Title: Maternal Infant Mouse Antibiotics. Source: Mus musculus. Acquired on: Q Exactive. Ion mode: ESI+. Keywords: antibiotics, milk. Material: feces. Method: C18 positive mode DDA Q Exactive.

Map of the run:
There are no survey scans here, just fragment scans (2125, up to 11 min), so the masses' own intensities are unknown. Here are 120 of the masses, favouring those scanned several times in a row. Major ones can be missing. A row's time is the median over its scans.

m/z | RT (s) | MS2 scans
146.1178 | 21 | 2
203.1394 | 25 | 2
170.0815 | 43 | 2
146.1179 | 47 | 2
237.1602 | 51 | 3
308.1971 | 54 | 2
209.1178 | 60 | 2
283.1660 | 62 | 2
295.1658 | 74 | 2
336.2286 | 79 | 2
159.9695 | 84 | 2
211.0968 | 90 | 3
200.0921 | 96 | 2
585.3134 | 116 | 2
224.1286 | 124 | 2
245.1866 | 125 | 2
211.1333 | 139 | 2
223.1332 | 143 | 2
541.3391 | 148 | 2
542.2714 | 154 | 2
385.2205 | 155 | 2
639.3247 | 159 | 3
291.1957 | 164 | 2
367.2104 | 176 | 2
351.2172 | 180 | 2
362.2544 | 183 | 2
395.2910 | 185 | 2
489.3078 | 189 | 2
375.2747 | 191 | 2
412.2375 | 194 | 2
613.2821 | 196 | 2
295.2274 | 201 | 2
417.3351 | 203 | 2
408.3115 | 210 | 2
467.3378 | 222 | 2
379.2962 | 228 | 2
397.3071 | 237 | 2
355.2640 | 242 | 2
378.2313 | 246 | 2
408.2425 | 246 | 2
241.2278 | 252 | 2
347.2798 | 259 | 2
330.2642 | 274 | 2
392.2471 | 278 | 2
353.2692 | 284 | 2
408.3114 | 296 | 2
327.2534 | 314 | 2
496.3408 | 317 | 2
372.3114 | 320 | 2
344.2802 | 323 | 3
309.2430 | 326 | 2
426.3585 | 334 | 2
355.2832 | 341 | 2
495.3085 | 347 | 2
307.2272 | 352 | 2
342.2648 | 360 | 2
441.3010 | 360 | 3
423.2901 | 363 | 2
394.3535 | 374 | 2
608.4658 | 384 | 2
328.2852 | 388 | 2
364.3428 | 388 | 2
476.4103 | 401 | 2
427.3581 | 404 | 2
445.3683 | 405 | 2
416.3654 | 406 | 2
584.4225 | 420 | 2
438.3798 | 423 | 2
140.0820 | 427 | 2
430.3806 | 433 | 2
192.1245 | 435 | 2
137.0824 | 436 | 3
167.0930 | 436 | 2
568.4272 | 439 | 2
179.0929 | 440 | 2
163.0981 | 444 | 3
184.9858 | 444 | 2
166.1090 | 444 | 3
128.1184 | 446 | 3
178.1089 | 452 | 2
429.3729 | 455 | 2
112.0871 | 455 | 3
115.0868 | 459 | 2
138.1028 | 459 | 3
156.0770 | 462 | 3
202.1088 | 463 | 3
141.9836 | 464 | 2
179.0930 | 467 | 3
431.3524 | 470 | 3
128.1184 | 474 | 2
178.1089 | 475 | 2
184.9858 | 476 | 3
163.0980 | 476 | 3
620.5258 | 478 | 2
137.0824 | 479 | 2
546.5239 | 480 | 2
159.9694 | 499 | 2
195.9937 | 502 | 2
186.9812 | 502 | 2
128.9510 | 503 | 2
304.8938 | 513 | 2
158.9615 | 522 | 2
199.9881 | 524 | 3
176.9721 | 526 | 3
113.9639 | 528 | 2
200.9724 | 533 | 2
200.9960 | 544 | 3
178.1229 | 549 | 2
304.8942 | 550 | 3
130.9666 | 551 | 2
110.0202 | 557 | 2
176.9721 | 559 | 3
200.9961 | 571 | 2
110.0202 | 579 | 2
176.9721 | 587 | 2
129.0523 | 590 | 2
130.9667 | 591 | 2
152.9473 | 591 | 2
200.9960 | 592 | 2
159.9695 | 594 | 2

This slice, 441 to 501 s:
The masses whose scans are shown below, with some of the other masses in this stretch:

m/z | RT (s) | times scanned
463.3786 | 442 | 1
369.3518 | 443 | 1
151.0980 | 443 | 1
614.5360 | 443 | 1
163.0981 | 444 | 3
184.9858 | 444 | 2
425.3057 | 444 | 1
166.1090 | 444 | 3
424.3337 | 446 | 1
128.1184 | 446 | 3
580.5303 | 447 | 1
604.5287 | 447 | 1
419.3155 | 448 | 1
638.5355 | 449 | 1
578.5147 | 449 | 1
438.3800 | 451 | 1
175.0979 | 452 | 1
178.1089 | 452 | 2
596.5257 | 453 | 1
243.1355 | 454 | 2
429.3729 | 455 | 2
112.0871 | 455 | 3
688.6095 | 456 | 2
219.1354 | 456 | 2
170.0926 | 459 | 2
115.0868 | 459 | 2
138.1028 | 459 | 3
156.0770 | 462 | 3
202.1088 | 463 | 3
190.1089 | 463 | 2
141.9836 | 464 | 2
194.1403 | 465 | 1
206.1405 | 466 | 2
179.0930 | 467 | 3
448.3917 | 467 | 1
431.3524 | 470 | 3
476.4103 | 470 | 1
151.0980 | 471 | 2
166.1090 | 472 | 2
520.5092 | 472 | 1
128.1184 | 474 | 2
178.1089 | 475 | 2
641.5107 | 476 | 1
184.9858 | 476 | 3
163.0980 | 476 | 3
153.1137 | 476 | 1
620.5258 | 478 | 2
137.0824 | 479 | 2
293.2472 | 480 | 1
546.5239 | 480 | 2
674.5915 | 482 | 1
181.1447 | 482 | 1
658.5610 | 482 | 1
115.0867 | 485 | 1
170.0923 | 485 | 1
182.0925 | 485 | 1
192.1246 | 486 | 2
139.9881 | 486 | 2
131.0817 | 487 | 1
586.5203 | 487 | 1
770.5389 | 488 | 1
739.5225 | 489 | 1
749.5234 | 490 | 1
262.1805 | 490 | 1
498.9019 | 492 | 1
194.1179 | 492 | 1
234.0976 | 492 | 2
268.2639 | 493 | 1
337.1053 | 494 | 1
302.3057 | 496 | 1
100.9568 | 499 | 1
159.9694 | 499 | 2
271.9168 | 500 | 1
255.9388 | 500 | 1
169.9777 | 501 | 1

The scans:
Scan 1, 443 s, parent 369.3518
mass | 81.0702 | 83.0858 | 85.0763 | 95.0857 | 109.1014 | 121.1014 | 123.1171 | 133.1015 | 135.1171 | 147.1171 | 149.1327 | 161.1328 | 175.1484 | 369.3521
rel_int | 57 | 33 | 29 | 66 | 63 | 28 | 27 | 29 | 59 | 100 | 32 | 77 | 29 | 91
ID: The ion is C27H45+. (p = 1.00) Likely class: Steroids and steroid derivatives.

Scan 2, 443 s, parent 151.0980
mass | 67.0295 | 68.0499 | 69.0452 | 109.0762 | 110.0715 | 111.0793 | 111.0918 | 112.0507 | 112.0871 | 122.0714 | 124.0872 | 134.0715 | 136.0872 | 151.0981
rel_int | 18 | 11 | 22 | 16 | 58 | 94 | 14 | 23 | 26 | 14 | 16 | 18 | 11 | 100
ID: The ion is C7H11N4+. (p = 0.99)

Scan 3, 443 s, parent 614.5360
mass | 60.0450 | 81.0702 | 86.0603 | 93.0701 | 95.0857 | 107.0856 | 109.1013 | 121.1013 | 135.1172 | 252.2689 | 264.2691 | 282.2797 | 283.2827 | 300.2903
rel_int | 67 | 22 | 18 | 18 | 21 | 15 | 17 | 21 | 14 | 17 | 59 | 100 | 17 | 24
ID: Likely formula C36H71NO6 ([M+H]+, ion C36H72NO6+). (p = 0.94).
Chance of each structure for C36H71NO6 [M+H]+:
CCCCCCCCCCCCCCC(OC(C)=O)C(=O)NC(CO)C(O)C(O)CCCCCCCCCCCCCC (in silico) (12%)
CCCCCCCCCCCCCCC(O)C(O)C(CO)NC(=O)CCCCCCCCCCCCCCCOC(C)=O (5%)
not listed (83%)

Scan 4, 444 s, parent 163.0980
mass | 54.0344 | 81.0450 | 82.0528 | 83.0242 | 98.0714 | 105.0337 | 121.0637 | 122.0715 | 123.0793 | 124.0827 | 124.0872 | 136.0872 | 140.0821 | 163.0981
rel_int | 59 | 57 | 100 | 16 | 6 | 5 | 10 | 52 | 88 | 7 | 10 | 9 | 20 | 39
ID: The ion is C8H11N4+. (p = 1.00)

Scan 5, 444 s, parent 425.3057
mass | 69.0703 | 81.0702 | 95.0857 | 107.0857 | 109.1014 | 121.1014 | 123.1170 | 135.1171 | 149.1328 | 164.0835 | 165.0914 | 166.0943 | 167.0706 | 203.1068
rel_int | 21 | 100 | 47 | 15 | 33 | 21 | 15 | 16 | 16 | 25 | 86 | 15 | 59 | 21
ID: Assigned product ions: 165.0914 C10H13O2+, 81.0702 C6H9+. The ion is C28H41O3+. (p = 0.99)

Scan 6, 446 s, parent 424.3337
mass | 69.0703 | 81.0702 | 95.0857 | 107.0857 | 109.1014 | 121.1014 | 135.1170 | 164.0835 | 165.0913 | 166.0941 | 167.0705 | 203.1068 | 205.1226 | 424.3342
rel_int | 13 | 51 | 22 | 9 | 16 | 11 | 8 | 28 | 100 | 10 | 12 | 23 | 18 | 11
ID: Fragments: 203.1068 C13H15O2+, 165.0913 C10H13O2+, 81.0702 C6H9+. The ion is best explained as C29H44O2+.

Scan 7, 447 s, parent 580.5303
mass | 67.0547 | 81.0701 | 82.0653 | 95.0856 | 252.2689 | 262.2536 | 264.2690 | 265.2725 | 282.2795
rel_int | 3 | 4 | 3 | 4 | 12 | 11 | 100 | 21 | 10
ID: Likely formula C36H69NO4 ([M+H]+, ion C36H70NO4+). (p = 0.98) Likely class: Sphingolipids.

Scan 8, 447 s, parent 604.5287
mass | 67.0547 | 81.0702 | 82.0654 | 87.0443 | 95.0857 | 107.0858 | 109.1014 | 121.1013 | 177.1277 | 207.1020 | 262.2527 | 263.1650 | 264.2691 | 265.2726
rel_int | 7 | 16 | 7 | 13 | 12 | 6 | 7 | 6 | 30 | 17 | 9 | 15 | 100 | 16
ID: Assigned ions: 264.2691 C18H34N+, 177.1277 C12H17O+. Best ion formula, uncertain: C38H70NO4+. (p = 0.69)

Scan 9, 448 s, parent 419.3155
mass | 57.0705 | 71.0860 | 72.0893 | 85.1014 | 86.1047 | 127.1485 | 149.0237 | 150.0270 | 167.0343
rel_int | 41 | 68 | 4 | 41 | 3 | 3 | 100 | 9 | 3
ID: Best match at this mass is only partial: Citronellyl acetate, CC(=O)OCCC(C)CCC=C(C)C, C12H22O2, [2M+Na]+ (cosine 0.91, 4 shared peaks). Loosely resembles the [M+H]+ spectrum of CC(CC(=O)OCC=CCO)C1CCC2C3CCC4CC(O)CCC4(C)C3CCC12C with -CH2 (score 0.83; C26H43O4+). Formula candidates: C26H43O4+ 0.73. Assuming C26H43O4+: fragments: 149.0237 C8H5O3+, 71.0860 C5H11+, 57.0705 C4H9+.

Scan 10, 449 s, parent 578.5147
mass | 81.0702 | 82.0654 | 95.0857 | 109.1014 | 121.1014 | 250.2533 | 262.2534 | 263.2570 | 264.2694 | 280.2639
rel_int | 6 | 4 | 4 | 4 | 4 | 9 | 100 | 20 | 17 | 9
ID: Likely formula C36H67NO4 ([M+H]+, ion C36H68NO4+). (p = 0.88)

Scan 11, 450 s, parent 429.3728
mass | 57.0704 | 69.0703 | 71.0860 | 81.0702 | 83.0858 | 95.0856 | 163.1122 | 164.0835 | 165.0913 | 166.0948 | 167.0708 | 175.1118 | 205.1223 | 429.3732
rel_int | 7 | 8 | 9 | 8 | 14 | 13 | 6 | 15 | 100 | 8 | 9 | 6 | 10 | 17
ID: Likely formula C29H48O2 ([M+H]+, ion C29H49O2+). (p = 0.79) Likely class: Prenol lipids.

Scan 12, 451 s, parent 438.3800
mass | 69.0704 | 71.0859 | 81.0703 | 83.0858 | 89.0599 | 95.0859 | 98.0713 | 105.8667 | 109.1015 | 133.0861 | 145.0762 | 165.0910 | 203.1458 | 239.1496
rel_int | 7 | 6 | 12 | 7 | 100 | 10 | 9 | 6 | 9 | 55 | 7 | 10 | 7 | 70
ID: Likely formula C23H48O6 ([M+NH4]+, ion C23H52NO6+). (p = 0.86). Likely class: Organooxygen compounds.
Chance of each structure for C23H48O6 [M+NH4]+:
2-[2-[2-[2-(2-tridecoxyethoxy)ethoxy]ethoxy]ethoxy]ethanol, CCCCCCCCCCCCCOCCOCCOCCOCCOCCO (13%)
CCCCCCCCCCCC(C)OCCOCCOCCOCCOCCO (in silico) (8%)
CCCCCCCC(CCCCC)OCCOCCOCCOCCOCCO (3%)
not listed (76%)

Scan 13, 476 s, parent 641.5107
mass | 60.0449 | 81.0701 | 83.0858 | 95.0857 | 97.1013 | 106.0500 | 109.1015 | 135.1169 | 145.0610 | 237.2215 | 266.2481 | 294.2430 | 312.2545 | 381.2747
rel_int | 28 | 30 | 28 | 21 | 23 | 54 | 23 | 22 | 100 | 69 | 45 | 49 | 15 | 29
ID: Fragment formulas: 294.2430 C18H32NO2+, 266.2481 C17H32NO+, 237.2215 C16H29O+, 145.0610 C5H9N2O3+, 106.0500 C3H8NO3+, 81.0701 C6H9+. Likely formula C36H68N2O7 ([M+H]+, ion C36H69N2O7+). (p = 0.95). Likely class: Carboxylic acids and derivatives.
Chance of each structure for C36H68N2O7 [M+H]+:
CC(C)CCCCCCCCCCCC(=O)OC(CCCCCCCCCCC(C)C)CC(=O)NCC(=O)NC(CO)C(=O)O (10%)
Topostin D (D640), CCCCCCCCCCCCCC(CC(=O)NCC(=O)NC(CO)C(=O)O)OC(=O)CCCCCCCCCCCC(C)C (8%)
not listed (82%)

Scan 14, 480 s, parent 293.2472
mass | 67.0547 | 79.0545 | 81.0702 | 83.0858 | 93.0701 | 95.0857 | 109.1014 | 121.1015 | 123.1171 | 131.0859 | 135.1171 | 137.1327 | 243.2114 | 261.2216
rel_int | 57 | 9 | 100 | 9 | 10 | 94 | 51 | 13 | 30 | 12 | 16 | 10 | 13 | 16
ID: Peaks explained: 95.0857 C7H11+, 81.0702 C6H9+, 67.0547 C5H7+. Tentatively the lipid FA 18:3 methyl ester (C19H32O2, [M+H]+). (p = 0.83)

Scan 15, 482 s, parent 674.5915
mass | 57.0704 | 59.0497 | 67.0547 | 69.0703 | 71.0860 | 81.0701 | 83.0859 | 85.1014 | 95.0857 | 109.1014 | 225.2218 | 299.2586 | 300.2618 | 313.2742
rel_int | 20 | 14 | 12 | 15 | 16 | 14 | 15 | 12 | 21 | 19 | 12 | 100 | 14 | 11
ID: Fragment formulas: 299.2586 C18H35O3+, 95.0857 C7H11+. Best ion formula, uncertain: C39H80NO7+.

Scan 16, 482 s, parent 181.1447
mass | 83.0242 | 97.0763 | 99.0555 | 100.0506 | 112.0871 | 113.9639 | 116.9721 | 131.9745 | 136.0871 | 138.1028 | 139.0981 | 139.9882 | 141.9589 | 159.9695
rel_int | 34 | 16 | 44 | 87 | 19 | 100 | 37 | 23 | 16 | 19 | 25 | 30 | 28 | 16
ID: Best ion formula, uncertain: C9H17N4+. This spectrum alone may not be enough to confirm it. Some main peaks are unassigned, so the spectrum may be mixed.

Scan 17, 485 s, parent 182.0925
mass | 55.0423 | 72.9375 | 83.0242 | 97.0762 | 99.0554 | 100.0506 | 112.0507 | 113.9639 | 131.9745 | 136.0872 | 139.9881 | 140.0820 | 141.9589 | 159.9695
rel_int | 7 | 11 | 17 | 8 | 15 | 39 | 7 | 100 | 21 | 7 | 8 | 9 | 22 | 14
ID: Assigned ions: 140.0820 C6H10N3O+, 136.0872 C7H10N3+, 100.0506 C3H6N3O+, 99.0554 C4H7N2O+, 97.0762 C5H9N2+, 83.0242 C3H3N2O+. Best ion formula, uncertain: C8H12N3O2+. Some main peaks are unassigned, so the spectrum may be mixed.

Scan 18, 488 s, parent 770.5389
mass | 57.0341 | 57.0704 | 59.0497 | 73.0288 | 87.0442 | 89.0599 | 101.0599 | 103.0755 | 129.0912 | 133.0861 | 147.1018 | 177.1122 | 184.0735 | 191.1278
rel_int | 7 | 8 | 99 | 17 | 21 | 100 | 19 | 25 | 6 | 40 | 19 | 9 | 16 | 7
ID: Low-mass fragments fit 133.0861 C6H13O3+, 103.0755 C5H11O2+, 89.0599 C4H9O2+, 87.0442 C4H7O2+, 59.0497 C3H7O+. Commonly read as 133.0861 (polyethylene glycol unit), 89.0599 (polyethylene glycol unit), though other structures fit.

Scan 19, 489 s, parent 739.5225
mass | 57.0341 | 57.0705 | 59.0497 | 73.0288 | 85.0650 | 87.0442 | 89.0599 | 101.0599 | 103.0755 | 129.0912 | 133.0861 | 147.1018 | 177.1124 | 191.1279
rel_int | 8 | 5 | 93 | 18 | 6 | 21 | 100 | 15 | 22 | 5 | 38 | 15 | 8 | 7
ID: Low-mass fragments fit 133.0861 C6H13O3+, 103.0755 C5H11O2+, 89.0599 C4H9O2+, 87.0442 C4H7O2+, 59.0497 C3H7O+. Commonly read as 133.0861 (polyethylene glycol unit), 89.0599 (polyethylene glycol unit), though other structures fit.

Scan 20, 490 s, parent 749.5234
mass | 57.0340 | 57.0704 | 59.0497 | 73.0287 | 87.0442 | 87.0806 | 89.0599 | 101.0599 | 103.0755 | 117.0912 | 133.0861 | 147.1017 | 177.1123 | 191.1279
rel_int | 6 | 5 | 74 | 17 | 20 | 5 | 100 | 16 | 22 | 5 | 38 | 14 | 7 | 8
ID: Formula candidates: C43H73O10+ 0.10. Low-mass fragments fit 133.0861 C6H13O3+, 103.0755 C5H11O2+, 89.0599 C4H9O2+, 87.0442 C4H7O2+, 59.0497 C3H7O+. Commonly read as 133.0861 (polyethylene glycol unit), 89.0599 (polyethylene glycol unit), though other structures fit.

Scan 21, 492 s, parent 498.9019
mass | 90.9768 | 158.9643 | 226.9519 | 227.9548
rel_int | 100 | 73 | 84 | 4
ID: Likely salt cluster ion. (p = 0.96)

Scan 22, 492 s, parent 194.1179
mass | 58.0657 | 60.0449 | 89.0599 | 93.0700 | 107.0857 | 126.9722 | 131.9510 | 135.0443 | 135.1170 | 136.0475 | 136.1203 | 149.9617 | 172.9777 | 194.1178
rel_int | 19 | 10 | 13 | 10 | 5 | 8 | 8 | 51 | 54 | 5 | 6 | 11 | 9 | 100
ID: Assigned ions: 135.1170 C10H15+, 135.0443 C8H7O2+, 60.0449 C2H6NO+, 58.0657 C3H8N+. Best ion formula, uncertain: C11H16NO2+. (p = 0.80)

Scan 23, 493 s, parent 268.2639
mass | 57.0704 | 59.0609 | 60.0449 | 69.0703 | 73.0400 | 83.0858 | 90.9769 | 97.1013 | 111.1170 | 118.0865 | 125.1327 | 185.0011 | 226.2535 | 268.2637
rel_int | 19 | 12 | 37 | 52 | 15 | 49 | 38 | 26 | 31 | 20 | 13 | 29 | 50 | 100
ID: Best ion formula, uncertain: C17H34NO+. (p = 0.88)

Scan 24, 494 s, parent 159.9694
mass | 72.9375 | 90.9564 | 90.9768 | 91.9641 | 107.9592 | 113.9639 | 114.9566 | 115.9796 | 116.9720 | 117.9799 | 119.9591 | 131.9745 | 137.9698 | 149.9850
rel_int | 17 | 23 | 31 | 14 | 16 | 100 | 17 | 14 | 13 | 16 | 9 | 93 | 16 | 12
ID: Likely inorganic or metal-containing ion. (p = 0.65)

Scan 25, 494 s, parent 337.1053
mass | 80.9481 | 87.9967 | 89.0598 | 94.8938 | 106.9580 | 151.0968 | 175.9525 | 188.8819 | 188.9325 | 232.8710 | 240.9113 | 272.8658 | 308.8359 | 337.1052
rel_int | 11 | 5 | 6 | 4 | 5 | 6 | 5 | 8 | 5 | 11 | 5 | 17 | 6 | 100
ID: The ion is C18H18NaO5+. Another ion of the same compound would help confirm this.

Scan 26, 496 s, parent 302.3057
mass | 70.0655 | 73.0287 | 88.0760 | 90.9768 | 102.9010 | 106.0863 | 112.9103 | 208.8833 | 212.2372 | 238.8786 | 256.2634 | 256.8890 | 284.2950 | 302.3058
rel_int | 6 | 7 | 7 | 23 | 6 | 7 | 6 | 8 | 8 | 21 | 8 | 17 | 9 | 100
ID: Likely formula C18H39NO2 ([M+H]+, ion C18H40NO2+).

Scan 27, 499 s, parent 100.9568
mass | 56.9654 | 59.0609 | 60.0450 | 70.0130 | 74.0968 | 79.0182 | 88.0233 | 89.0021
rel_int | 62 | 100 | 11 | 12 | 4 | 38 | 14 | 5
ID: Unassigned.

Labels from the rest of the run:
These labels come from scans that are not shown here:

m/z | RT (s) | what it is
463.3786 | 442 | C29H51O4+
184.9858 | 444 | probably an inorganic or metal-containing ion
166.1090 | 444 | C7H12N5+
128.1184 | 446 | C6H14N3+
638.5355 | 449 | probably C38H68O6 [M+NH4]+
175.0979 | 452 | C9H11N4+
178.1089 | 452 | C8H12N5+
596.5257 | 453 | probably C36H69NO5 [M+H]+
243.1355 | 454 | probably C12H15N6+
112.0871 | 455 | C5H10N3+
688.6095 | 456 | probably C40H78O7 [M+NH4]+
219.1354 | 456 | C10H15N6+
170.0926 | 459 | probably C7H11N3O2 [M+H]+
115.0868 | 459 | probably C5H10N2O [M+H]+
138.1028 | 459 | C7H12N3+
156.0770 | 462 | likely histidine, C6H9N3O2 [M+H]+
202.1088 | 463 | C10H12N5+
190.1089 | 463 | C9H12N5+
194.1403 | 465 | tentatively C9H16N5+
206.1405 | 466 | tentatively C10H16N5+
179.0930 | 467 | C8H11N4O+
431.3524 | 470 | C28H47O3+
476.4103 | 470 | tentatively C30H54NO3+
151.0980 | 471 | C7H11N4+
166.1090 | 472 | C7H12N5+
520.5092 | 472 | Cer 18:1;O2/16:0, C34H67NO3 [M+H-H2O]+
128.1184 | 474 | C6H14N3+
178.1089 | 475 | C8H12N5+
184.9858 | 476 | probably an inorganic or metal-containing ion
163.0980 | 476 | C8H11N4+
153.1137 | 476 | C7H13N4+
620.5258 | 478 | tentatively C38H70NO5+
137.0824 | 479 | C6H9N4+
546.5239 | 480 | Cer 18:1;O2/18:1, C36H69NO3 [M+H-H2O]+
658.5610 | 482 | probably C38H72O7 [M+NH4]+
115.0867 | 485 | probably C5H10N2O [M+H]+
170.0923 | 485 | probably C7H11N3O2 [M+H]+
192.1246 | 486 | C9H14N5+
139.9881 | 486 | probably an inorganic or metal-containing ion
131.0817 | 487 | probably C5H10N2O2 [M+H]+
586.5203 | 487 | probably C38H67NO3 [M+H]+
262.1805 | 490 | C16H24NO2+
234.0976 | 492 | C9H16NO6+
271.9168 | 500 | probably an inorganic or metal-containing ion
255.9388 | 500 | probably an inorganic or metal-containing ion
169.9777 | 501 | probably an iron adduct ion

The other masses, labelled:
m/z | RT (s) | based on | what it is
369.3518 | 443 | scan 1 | C27H45+
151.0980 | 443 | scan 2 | C7H11N4+
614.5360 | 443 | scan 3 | probably C36H71NO6 [M+H]+
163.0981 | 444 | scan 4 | C8H11N4+
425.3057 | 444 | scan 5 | C28H41O3+
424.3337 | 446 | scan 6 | C29H44O2+
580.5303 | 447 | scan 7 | probably C36H69NO4 [M+H]+
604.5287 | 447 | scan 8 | tentatively C38H70NO4+
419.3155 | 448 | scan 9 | unknown
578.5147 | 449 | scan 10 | probably C36H67NO4 [M+H]+
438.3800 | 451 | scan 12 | probably C23H48O6 [M+NH4]+
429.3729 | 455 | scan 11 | probably C29H48O2 [M+H]+
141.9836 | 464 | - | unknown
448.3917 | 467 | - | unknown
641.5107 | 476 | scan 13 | probably C36H68N2O7 [M+H]+
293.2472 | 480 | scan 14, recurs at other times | tentatively FA 18:3 methyl ester, C19H32O2 [M+H]+ (perhaps background, or a peak's tail)
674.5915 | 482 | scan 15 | tentatively C39H80NO7+
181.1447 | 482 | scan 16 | tentatively C9H17N4+ (the spectrum may be mixed)
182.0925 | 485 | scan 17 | tentatively C8H12N3O2+ (the spectrum may be mixed)
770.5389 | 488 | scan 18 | unknown
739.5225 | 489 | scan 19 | unknown
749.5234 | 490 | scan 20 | unknown
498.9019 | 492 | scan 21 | probably a salt cluster ion
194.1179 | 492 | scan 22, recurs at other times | tentatively C11H16NO2+ (perhaps background, or a peak's tail)
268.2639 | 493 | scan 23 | tentatively C17H34NO+
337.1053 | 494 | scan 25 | probably C18H18NaO5+
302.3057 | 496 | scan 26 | probably C18H39NO2 [M+H]+
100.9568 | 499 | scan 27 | unknown
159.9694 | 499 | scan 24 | probably an inorganic or metal-containing ion